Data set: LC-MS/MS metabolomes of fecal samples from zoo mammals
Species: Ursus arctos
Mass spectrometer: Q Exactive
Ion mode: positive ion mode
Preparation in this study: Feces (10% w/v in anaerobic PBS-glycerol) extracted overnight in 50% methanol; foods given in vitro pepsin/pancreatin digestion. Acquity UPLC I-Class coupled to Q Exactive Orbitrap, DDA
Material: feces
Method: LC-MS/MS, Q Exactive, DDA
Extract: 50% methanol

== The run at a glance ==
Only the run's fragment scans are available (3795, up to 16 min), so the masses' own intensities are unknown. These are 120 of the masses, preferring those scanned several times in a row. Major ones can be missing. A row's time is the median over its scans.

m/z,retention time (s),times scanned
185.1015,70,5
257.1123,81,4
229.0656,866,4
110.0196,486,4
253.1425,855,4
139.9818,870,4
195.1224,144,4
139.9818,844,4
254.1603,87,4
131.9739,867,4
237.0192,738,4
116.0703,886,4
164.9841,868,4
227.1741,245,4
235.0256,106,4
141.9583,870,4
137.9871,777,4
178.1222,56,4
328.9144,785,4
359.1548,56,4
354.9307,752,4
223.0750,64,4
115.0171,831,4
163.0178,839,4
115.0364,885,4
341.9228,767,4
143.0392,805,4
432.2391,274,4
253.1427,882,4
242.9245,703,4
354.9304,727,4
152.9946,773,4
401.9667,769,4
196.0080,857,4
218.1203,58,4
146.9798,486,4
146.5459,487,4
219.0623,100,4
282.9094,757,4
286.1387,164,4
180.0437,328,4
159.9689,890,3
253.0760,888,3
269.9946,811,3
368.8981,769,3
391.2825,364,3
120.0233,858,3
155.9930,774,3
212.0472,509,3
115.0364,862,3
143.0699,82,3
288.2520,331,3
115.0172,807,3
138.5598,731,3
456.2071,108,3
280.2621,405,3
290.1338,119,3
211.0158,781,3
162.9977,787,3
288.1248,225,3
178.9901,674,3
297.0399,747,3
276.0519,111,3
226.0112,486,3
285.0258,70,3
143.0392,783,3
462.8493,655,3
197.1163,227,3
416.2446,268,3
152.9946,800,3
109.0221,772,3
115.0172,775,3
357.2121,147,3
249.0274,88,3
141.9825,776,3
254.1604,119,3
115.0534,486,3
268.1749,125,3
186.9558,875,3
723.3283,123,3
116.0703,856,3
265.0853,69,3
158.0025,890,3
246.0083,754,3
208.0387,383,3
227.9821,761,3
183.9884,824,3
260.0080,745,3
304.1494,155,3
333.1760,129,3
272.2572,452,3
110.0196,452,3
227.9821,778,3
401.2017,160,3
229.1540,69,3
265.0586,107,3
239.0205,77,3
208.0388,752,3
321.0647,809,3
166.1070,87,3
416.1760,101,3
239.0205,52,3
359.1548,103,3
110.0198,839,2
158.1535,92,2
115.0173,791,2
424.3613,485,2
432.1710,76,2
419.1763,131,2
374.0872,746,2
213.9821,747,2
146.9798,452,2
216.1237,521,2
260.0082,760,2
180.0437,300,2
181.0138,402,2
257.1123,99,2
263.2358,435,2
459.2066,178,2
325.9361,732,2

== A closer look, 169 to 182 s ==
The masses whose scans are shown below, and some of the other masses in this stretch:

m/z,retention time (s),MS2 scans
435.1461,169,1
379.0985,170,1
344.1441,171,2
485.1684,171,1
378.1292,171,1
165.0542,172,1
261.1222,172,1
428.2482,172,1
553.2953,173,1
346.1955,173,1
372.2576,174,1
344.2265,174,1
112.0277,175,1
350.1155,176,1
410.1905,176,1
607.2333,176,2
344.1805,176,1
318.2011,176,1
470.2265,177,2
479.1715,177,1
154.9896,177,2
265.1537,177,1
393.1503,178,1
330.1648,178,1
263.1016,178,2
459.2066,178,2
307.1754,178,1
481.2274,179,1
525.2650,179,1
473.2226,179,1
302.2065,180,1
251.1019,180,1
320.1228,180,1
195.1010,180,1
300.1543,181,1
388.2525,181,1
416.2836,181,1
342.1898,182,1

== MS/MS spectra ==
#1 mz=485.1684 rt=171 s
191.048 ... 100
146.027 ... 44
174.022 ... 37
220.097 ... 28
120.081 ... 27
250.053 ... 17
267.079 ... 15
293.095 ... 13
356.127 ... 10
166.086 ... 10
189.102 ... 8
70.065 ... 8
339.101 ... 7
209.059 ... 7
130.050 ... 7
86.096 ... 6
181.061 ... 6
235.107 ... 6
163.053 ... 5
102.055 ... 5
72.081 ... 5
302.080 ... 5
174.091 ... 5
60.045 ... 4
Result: Losses from the precursor: C5H7NO3 to 356.127. Fragments with one fitting formula: 130.050 C5H8NO3+, 120.081 C8H10N+, 102.055 C4H8NO2+, 86.096 C5H12N+, 72.081 C4H10N+, 70.065 C4H8N+. Candidate ion formulas, none certain: C20H29N4O8S+, score 0.14.

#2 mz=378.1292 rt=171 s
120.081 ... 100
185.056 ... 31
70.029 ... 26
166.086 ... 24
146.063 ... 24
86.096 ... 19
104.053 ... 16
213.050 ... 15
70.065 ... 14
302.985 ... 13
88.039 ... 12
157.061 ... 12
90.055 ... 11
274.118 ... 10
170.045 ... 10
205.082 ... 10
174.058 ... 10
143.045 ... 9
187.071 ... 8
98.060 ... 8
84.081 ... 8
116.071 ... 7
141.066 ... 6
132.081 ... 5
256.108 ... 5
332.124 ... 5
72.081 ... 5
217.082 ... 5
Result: [M+H-H2O]+ of C17H21N3O8; a weak lead is Asp-Asp-Phe, NC(CC(=O)O)C(=O)NC(CC(=O)O)C(=O)NC(Cc1ccccc1)C(=O)O or something close to it.
Candidates for C17H21N3O8 [M+H-H2O]+, with the chance of each: 0.33 Asp-Asp-Phe, NC(CC(=O)O)C(=O)NC(CC(=O)O)C(=O)NC(Cc1ccccc1)C(=O)O; 0.67 none of these
Assigned peaks: 332.124: C16H18N3O5+; 274.118: C14H16N3O3+; 256.108: C14H14N3O2+; 217.082: C8H13N2O5+; 213.050: C8H9N2O5+; 205.082: C7H13N2O5+; 187.071: C7H11N2O4+; 185.056: C7H9N2O4+; 170.045: C7H8NO4+; 166.086: C9H12NO2+; 157.061: C6H9N2O3+; 143.045: C5H7N2O3+; 141.066: C6H9N2O2+; 132.081: C9H10N+; 120.081: C8H10N+; 116.071: C5H10NO2+; 98.060: C5H8NO+; 90.055: C3H8NO2+; 88.039: C3H6NO2+; 86.096: C5H12N+; 84.081: C5H10N+; 72.081: C4H10N+; 70.065: C4H8N+; 70.029: C3H4NO+

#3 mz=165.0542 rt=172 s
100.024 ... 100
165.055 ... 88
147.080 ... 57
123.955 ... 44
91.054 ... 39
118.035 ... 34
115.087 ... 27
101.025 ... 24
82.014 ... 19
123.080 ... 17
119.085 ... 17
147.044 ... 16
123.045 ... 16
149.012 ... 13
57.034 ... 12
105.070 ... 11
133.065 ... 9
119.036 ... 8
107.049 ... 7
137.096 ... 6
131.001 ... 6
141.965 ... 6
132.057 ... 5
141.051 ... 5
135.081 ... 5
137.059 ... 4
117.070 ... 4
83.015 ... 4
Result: Ion formula probably C9H9O3+. This scan alone may not settle the call. Some main peaks are unassigned, so the spectrum may be mixed.

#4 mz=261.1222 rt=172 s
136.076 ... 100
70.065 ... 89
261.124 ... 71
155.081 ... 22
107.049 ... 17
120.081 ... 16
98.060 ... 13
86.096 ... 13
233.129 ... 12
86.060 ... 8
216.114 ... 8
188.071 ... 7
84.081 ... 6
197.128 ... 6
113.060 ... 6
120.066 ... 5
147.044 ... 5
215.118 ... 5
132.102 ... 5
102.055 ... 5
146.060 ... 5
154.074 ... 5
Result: C14H16N2O3, [M+H]+: cyclo(tyrosyl-prolyl) or an isomer (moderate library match). O=C1C(Cc2ccc(O)cc2)N=C(O)C2CCCN12. Compound class: Organic acids and derivatives > Carboxylic acids and derivatives.
Assigned peaks: 261.124: C14H17N2O3+ (precursor); 233.129: C13H17N2O2+; 155.081: C7H11N2O2+; 147.044: C9H7O2+; 136.076: C8H10NO+; 107.049: C7H7O+; 98.060: C5H8NO+; 70.065: C4H8N+

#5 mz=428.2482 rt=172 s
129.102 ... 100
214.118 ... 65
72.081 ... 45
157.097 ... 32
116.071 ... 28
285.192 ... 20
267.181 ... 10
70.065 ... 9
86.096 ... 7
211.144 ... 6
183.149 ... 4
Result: [M+H]+ of C19H33N5O6; a weak lead is CC(C)C(NC(=O)CN)C(=O)NCC(=O)NC(C(=O)N1CCCC1C(=O)O)C(C)C or something close to it. Likely class: Polypeptides.
Assigned peaks: 285.192: C13H25N4O3+; 267.181: C13H23N4O2+; 214.118: C9H16N3O3+; 211.144: C11H19N2O2+; 183.149: C10H19N2O+; 157.097: C7H13N2O2+; 129.102: C6H13N2O+; 116.071: C5H10NO2+; 86.096: C5H12N+; 72.081: C4H10N+; 70.065: C4H8N+

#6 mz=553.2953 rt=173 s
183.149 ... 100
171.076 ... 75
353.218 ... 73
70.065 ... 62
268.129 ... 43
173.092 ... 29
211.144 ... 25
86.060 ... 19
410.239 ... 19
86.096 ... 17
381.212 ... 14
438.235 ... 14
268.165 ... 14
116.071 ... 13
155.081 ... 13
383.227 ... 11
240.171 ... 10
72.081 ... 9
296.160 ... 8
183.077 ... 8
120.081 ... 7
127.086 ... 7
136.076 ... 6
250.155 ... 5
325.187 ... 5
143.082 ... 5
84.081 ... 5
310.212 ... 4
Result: C25H41N6O8+; most likely C25H40N6O8 as [M+H]+. No structure assigned.
Assigned peaks: 438.235: C20H32N5O6+; 410.239: C19H32N5O5+; 381.212: C18H29N4O5+; 310.212: C16H28N3O3+; 296.160: C14H22N3O4+; 268.165: C13H22N3O3+; 268.129: C12H18N3O4+; 250.155: C13H20N3O2+; 240.171: C12H22N3O2+; 211.144: C11H19N2O2+; 183.149: C10H19N2O+; 183.077: C8H11N2O3+; 173.092: C7H13N2O3+; 171.076: C7H11N2O3+; 155.081: C7H11N2O2+; 143.082: C6H11N2O2+; 136.076: C8H10NO+; 127.086: C6H11N2O+; 120.081: C8H10N+; 116.071: C5H10NO2+; 86.096: C5H12N+; 86.060: C4H8NO+; 84.081: C5H10N+; 72.081: C4H10N+; 70.065: C4H8N+

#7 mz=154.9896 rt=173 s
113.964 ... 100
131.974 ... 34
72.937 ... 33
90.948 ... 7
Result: Reads as inorganic or metal-containing ion.

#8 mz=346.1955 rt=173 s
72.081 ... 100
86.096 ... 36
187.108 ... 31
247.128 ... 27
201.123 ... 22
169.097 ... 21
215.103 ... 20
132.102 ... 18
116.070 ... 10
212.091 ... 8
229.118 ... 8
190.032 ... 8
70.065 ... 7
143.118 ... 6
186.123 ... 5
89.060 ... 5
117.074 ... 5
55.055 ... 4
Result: C15H28N3O6+; most likely C15H27N3O6 as [M+H]+. No structure assigned. Likely class: Polypeptides.
Candidates for C15H27N3O6 [M+H]+, with the chance of each: 0.09 Val-Asp-Ile, CCC(C)C(NC(=O)C(CC(=O)O)NC(=O)C(N)C(C)C)C(=O)O; 0.07 Val-Asp-Leu, CC(C)CC(NC(=O)C(CC(=O)O)NC(=O)C(N)C(C)C)C(=O)O; 0.84 none of these
Assigned peaks: 247.128: C10H19N2O5+; 229.118: C10H17N2O4+; 215.103: C9H15N2O4+; 212.091: C10H14NO4+; 201.123: C9H17N2O3+; 187.108: C8H15N2O3+; 186.123: C8H16N3O2+; 169.097: C8H13N2O2+; 143.118: C7H15N2O+; 132.102: C6H14NO2+; 116.070: C5H10NO2+; 89.060: C4H9O2+; 86.096: C5H12N+; 72.081: C4H10N+; 70.065: C4H8N+; 55.055: C4H7+

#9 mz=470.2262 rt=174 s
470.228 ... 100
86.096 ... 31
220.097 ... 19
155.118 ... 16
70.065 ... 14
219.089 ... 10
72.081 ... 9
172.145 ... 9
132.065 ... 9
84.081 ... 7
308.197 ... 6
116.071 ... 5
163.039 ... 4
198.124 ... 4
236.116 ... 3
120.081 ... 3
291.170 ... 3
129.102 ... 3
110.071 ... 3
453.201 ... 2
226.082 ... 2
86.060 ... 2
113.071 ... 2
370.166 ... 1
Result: C25H32N3O6+; most likely C25H31N3O6 as [M+H]+. No structure assigned. This scan alone may not settle the call.
Assigned peaks: 470.228: C25H32N3O6+ (precursor); 453.201: C25H29N2O6+; 370.166: C21H24NO5+; 308.197: C16H26N3O3+; 291.170: C16H23N2O3+; 236.116: C12H16N2O3+•; 226.082: C9H12N3O4+; 220.097: C12H14NO3+; 219.089: C12H13NO3+•; 198.124: C9H16N3O2+; 172.145: C8H18N3O+; 163.039: C9H7O3+; 155.118: C8H15N2O+; 132.065: C5H10NO3+; 129.102: C6H13N2O+; 120.081: C8H10N+; 116.071: C5H10NO2+; 113.071: C5H9N2O+; 110.071: C5H8N3+; 86.096: C5H12N+; 86.060: C4H8NO+; 84.081: C5H10N+; 72.081: C4H10N+; 70.065: C4H8N+

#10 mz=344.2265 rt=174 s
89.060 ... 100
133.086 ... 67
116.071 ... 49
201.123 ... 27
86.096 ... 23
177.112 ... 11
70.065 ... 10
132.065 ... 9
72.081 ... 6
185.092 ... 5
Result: Composition C14H34NO8+; not identified further. Likely class: Organooxygen compounds.
Assigned peaks: 177.112: C8H17O4+; 133.086: C6H13O3+; 89.060: C4H9O2+

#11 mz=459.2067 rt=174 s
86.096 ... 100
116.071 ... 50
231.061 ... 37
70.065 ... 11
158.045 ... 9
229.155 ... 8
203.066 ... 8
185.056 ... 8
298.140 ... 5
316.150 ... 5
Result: C19H31N4O9+; most likely C19H30N4O9 as [M+H]+. No structure assigned.
Candidates for C19H30N4O9 [M+H]+, with the chance of each: 0.05 CC(C)CC(NC(=O)C(CC(=O)O)NC(=O)C(N)CC(=O)O)C(=O)N1CCCC1C(=O)O (in silico); 0.05 CCC(C)C(NC(=O)C(CC(=O)O)NC(=O)C(N)CC(=O)O)C(=O)N1CCCC1C(=O)O (in silico); 0.90 none of these
Assigned peaks: 316.150: C13H22N3O6+; 298.140: C13H20N3O5+; 231.061: C8H11N2O6+; 229.155: C11H21N2O3+; 203.066: C7H11N2O5+; 185.056: C7H9N2O4+; 158.045: C6H8NO4+; 116.071: C5H10NO2+; 86.096: C5H12N+; 70.065: C4H8N+

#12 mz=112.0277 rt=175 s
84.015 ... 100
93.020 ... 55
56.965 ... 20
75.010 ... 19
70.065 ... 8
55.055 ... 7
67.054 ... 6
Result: Not annotated.

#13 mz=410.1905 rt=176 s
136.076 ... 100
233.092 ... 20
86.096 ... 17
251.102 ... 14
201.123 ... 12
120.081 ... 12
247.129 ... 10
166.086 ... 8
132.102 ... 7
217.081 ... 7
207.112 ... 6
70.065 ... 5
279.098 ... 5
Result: [M+H]+ of C19H27N3O7; a weak lead is Tyr-Ile-Asp, CCC(C)C(NC(=O)C(N)Cc1ccc(O)cc1)C(=O)NC(CC(=O)O)C(=O)O or something close to it.
Assigned peaks: 279.098: C13H15N2O5+; 251.102: C12H15N2O4+; 247.129: C10H19N2O5+; 233.092: C12H13N2O3+; 217.081: C8H13N2O5+; 207.112: C11H15N2O2+; 201.123: C9H17N2O3+; 166.086: C9H12NO2+; 136.076: C8H10NO+; 132.102: C6H14NO2+; 120.081: C8H10N+; 86.096: C5H12N+; 70.065: C4H8N+

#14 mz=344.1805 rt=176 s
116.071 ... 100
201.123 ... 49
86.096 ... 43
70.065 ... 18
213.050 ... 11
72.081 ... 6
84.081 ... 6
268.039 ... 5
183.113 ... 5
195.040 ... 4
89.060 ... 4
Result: C15H26N3O6+; most likely C15H25N3O6 as [M+H]+. No structure assigned. Likely class: Carboxylic acids and derivatives.
Candidates for C15H25N3O6 [M+H]+, with the chance of each: 0.09 Asp-Ile-Pro, CCC(C)C(NC(=O)C(N)CC(=O)O)C(=O)N1CCCC1C(=O)O; 0.05 Ile-Asp-Pro, CCC(C)C(N)C(=O)NC(CC(=O)O)C(=O)N1CCCC1C(=O)O; 0.04 Leu-Asp-Pro, CC(C)CC(N)C(=O)NC(CC(=O)O)C(=O)N1CCCC1C(=O)O; 0.82 none of these
Assigned peaks: 213.050: C8H9N2O5+; 201.123: C9H17N2O3+; 183.113: C9H15N2O2+; 116.071: C5H10NO2+; 89.060: C4H9O2+; 86.096: C5H12N+; 84.081: C5H10N+; 72.081: C4H10N+; 70.065: C4H8N+

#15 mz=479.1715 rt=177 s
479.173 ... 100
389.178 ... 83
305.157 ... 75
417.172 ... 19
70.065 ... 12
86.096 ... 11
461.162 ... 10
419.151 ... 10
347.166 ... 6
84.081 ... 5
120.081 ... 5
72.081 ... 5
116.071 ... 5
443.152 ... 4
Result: Losses from the precursor: H2O to 461.162, C2H4O2 to 419.151. Fragments with one fitting formula: 120.081 C8H10N+, 116.071 C5H10NO2+, 86.096 C5H12N+, 84.081 C5H10N+, 72.081 C4H10N+, 70.065 C4H8N+.

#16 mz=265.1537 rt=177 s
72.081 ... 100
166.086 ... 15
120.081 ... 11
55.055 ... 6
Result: Likely Valylphenylalanine, CC(C)C(N)C(=O)NC(Cc1ccccc1)C(=O)O or a close isomer (C14H20N2O3, [M+H]+). Likely class: Carboxylic acids and derivatives.
Assigned peaks: 166.086: C9H12NO2+; 120.081: C8H10N+; 72.081: C4H10N+; 55.055: C4H7+

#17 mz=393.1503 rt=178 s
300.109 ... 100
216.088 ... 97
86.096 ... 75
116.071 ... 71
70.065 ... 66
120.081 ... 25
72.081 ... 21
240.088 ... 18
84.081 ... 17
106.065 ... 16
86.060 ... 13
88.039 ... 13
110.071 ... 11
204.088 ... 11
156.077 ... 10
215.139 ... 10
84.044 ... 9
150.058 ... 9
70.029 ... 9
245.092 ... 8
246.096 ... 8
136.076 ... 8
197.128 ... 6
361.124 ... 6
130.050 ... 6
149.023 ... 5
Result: Tentatively COC(=O)NC(C(=O)OC)C(O)Cc1c(C)nc2n(C)c3nc[nH]c3c(=O)n12 (C16H20N6O6, [M+H]+).
Candidates for C16H20N6O6 [M+H]+, with the chance of each: 0.50 COC(=O)NC(C(=O)OC)C(O)Cc1c(C)nc2n(C)c3nc[nH]c3c(=O)n12; 0.50 none of these
Assigned peaks: 361.124: C15H17N6O5+; 300.109: C14H14N5O3+; 245.092: C13H13N2O3+; 240.088: C12H10N5O+; 216.088: C10H10N5O+; 204.088: C9H10N5O+; 197.128: C10H17N2O2+; 156.077: C6H10N3O2+; 149.023: C8H5O3+; 136.076: C8H10NO+; 130.050: C5H8NO3+; 120.081: C8H10N+; 116.071: C5H10NO2+; 110.071: C5H8N3+; 106.065: C7H8N+; 88.039: C3H6NO2+; 86.096: C5H12N+; 86.060: C4H8NO+; 84.081: C5H10N+; 84.044: C4H6NO+; 72.081: C4H10N+; 70.065: C4H8N+; 70.029: C3H4NO+

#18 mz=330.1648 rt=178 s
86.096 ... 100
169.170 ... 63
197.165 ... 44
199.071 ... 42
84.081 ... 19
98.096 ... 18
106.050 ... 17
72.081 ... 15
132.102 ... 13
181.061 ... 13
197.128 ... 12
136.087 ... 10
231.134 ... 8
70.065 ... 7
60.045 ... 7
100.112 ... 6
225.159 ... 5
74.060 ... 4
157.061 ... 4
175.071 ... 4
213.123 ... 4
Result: Ion formula probably C14H24N3O6+.
Assigned peaks: 231.134: C10H19N2O4+; 225.159: C12H21N2O2+; 213.123: C10H17N2O3+; 199.071: C8H11N2O4+; 197.165: C11H21N2O+; 197.128: C10H17N2O2+; 181.061: C8H9N2O3+; 175.071: C6H11N2O4+; 169.170: C10H21N2+; 157.061: C6H9N2O3+; 136.087: C7H10N3+; 132.102: C6H14NO2+; 106.050: C3H8NO3+; 100.112: C6H14N+; 98.096: C6H12N+; 86.096: C5H12N+; 84.081: C5H10N+; 74.060: C3H8NO+; 72.081: C4H10N+; 70.065: C4H8N+; 60.045: C2H6NO+

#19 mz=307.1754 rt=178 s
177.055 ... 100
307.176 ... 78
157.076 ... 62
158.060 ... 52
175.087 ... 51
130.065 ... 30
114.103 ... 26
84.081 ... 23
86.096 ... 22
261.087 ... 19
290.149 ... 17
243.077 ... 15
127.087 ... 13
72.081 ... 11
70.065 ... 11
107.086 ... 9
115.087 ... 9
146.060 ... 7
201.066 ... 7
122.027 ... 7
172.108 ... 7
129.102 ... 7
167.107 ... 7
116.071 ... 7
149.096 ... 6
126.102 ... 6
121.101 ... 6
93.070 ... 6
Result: Ion formula probably C15H23N4O3+.
Assigned peaks: 307.176: C15H23N4O3+ (precursor); 290.149: C15H20N3O3+; 177.055: C10H9O3+; 175.087: C10H11N2O+; 172.108: C7H14N3O2+; 167.107: C10H15O2+; 158.060: C10H8NO+; 157.076: C10H9N2+; 149.096: C10H13O+; 146.060: C9H8NO+; 130.065: C9H8N+; 129.102: C6H13N2O+; 127.087: C6H11N2O+; 126.102: C6H12N3+; 121.101: C9H13+; 116.071: C5H10NO2+; 115.087: C5H11N2O+; 114.103: C5H12N3+; 107.086: C8H11+; 93.070: C7H9+; 86.096: C5H12N+; 84.081: C5H10N+; 72.081: C4H10N+; 70.065: C4H8N+

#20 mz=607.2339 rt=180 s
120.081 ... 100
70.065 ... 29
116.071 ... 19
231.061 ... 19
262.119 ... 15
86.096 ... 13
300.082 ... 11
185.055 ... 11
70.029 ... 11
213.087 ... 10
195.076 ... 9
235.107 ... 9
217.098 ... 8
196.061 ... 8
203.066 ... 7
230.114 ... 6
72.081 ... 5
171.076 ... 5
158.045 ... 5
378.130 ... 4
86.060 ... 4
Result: C26H35N6O11+; most likely C26H34N6O11 as [M+H]+. No structure assigned. Likely class: Polypeptides.
Assigned peaks: 378.130: C17H20N3O7+; 300.082: C11H14N3O7+; 262.119: C13H16N3O3+; 235.107: C12H15N2O3+; 231.061: C8H11N2O6+; 230.114: C9H16N3O4+; 217.098: C12H13N2O2+; 213.087: C9H13N2O4+; 203.066: C7H11N2O5+; 196.061: C9H10NO4+; 195.076: C9H11N2O3+; 185.055: C7H9N2O4+; 171.076: C7H11N2O3+; 158.045: C6H8NO4+; 120.081: C8H10N+; 116.071: C5H10NO2+; 86.096: C5H12N+; 86.060: C4H8NO+; 72.081: C4H10N+; 70.065: C4H8N+; 70.029: C3H4NO+

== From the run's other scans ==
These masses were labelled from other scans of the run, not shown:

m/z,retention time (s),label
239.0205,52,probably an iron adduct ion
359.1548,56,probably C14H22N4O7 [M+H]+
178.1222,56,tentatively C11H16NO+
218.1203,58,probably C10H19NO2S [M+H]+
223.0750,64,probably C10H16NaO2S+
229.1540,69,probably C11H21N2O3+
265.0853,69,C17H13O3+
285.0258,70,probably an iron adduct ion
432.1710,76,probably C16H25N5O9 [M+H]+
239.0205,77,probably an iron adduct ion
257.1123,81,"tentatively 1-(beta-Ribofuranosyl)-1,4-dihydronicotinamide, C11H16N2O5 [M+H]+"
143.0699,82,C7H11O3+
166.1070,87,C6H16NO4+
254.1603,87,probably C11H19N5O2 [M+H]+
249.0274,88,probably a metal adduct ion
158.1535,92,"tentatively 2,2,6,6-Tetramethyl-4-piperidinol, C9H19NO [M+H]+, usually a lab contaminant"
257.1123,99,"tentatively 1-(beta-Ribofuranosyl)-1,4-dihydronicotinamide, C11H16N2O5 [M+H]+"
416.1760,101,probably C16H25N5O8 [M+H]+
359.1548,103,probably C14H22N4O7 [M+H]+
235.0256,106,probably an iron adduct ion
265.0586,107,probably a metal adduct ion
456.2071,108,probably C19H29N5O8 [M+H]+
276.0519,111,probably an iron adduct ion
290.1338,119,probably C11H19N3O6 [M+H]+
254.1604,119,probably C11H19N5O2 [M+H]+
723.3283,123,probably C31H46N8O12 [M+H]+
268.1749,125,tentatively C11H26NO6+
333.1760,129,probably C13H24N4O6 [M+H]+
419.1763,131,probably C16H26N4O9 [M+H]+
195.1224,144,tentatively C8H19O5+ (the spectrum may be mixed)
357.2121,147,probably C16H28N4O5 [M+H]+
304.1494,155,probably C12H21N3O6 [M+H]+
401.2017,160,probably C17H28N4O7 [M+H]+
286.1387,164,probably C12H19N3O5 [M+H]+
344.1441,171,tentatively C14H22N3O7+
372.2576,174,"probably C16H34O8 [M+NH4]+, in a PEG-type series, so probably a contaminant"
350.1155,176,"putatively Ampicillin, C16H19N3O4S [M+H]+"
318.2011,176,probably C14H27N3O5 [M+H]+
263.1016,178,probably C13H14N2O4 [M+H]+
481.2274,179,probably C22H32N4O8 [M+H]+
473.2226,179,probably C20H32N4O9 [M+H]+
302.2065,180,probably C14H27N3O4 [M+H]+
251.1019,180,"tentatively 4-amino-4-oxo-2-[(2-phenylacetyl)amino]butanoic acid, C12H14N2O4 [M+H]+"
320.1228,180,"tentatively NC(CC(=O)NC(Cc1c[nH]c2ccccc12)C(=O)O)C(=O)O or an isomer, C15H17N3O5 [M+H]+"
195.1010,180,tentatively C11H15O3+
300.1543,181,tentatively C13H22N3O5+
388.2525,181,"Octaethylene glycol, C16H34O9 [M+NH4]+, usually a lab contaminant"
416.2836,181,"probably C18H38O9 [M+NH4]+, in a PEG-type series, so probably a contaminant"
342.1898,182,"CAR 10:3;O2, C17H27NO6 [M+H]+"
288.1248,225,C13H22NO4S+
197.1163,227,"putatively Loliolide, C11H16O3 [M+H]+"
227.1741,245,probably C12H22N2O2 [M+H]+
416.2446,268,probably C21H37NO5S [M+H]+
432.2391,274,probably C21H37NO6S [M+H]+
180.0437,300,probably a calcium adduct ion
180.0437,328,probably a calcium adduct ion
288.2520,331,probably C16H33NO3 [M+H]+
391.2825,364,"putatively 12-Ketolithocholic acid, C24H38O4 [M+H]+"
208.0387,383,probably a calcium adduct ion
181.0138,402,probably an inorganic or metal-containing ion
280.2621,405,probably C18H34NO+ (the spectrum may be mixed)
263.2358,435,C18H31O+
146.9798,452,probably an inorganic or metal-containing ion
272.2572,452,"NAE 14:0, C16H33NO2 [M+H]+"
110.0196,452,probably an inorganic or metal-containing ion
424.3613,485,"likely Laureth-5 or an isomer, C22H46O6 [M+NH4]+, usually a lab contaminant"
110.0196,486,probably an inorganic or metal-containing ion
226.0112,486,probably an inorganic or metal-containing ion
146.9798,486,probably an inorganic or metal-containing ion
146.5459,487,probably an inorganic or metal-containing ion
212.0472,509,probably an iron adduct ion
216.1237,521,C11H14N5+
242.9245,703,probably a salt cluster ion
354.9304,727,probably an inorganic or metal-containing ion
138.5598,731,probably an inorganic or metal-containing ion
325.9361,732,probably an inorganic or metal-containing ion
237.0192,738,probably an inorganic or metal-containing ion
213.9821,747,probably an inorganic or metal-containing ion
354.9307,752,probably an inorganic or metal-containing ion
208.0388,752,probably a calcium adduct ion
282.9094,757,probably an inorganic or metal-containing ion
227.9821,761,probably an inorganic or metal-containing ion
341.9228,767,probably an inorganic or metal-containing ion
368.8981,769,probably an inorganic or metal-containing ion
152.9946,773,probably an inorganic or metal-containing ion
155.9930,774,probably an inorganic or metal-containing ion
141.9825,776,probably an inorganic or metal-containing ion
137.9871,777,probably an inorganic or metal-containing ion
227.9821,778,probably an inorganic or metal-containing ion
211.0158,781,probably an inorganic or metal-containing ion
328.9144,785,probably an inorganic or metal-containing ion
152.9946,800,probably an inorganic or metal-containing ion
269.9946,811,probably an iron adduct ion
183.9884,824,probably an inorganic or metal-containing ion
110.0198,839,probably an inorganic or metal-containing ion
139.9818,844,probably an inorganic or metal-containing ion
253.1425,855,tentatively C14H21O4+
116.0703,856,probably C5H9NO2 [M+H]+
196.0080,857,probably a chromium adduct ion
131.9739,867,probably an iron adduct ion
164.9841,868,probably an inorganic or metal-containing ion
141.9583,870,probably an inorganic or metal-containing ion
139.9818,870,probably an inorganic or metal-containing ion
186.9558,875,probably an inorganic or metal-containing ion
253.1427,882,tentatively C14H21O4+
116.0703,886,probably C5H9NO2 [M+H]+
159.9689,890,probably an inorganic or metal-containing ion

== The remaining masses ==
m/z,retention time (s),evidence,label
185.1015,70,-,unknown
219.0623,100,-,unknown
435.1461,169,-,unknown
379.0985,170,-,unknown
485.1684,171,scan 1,unknown
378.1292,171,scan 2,"tentatively Asp-Asp-Phe or an isomer, C17H21N3O8 [M+H-H2O]+"
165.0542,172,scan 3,tentatively C9H9O3+ (the spectrum may be mixed)
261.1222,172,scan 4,"tentatively cyclo(tyrosyl-prolyl) or an isomer, C14H16N2O3 [M+H]+"
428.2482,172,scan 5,"tentatively CC(C)C(NC(=O)CN)C(=O)NCC(=O)NC(C(=O)N1CCCC1C(=O)O)C(C)C or an isomer, C19H33N5O6 [M+H]+"
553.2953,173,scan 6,probably C25H40N6O8 [M+H]+
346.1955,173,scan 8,probably C15H27N3O6 [M+H]+
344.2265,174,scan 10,C14H34NO8+
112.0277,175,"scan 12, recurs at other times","unknown (perhaps background, or a peak's tail)"
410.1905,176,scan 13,"tentatively Tyr-Ile-Asp or an isomer, C19H27N3O7 [M+H]+"
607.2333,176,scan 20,probably C26H34N6O11 [M+H]+
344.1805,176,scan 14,probably C15H25N3O6 [M+H]+
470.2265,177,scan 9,probably C25H31N3O6 [M+H]+
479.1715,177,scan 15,unknown
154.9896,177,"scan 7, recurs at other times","probably an inorganic or metal-containing ion (perhaps background, or a peak's tail)"
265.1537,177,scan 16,"likely Valylphenylalanine or an isomer, C14H20N2O3 [M+H]+"
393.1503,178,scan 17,"tentatively COC(=O)NC(C(=O)OC)C(O)Cc1c(C)nc2n(C)c3nc[nH]c3c(=O)n12, C16H20N6O6 [M+H]+"
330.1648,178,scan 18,tentatively C14H24N3O6+
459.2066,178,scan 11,probably C19H30N4O9 [M+H]+
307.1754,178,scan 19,tentatively C15H23N4O3+
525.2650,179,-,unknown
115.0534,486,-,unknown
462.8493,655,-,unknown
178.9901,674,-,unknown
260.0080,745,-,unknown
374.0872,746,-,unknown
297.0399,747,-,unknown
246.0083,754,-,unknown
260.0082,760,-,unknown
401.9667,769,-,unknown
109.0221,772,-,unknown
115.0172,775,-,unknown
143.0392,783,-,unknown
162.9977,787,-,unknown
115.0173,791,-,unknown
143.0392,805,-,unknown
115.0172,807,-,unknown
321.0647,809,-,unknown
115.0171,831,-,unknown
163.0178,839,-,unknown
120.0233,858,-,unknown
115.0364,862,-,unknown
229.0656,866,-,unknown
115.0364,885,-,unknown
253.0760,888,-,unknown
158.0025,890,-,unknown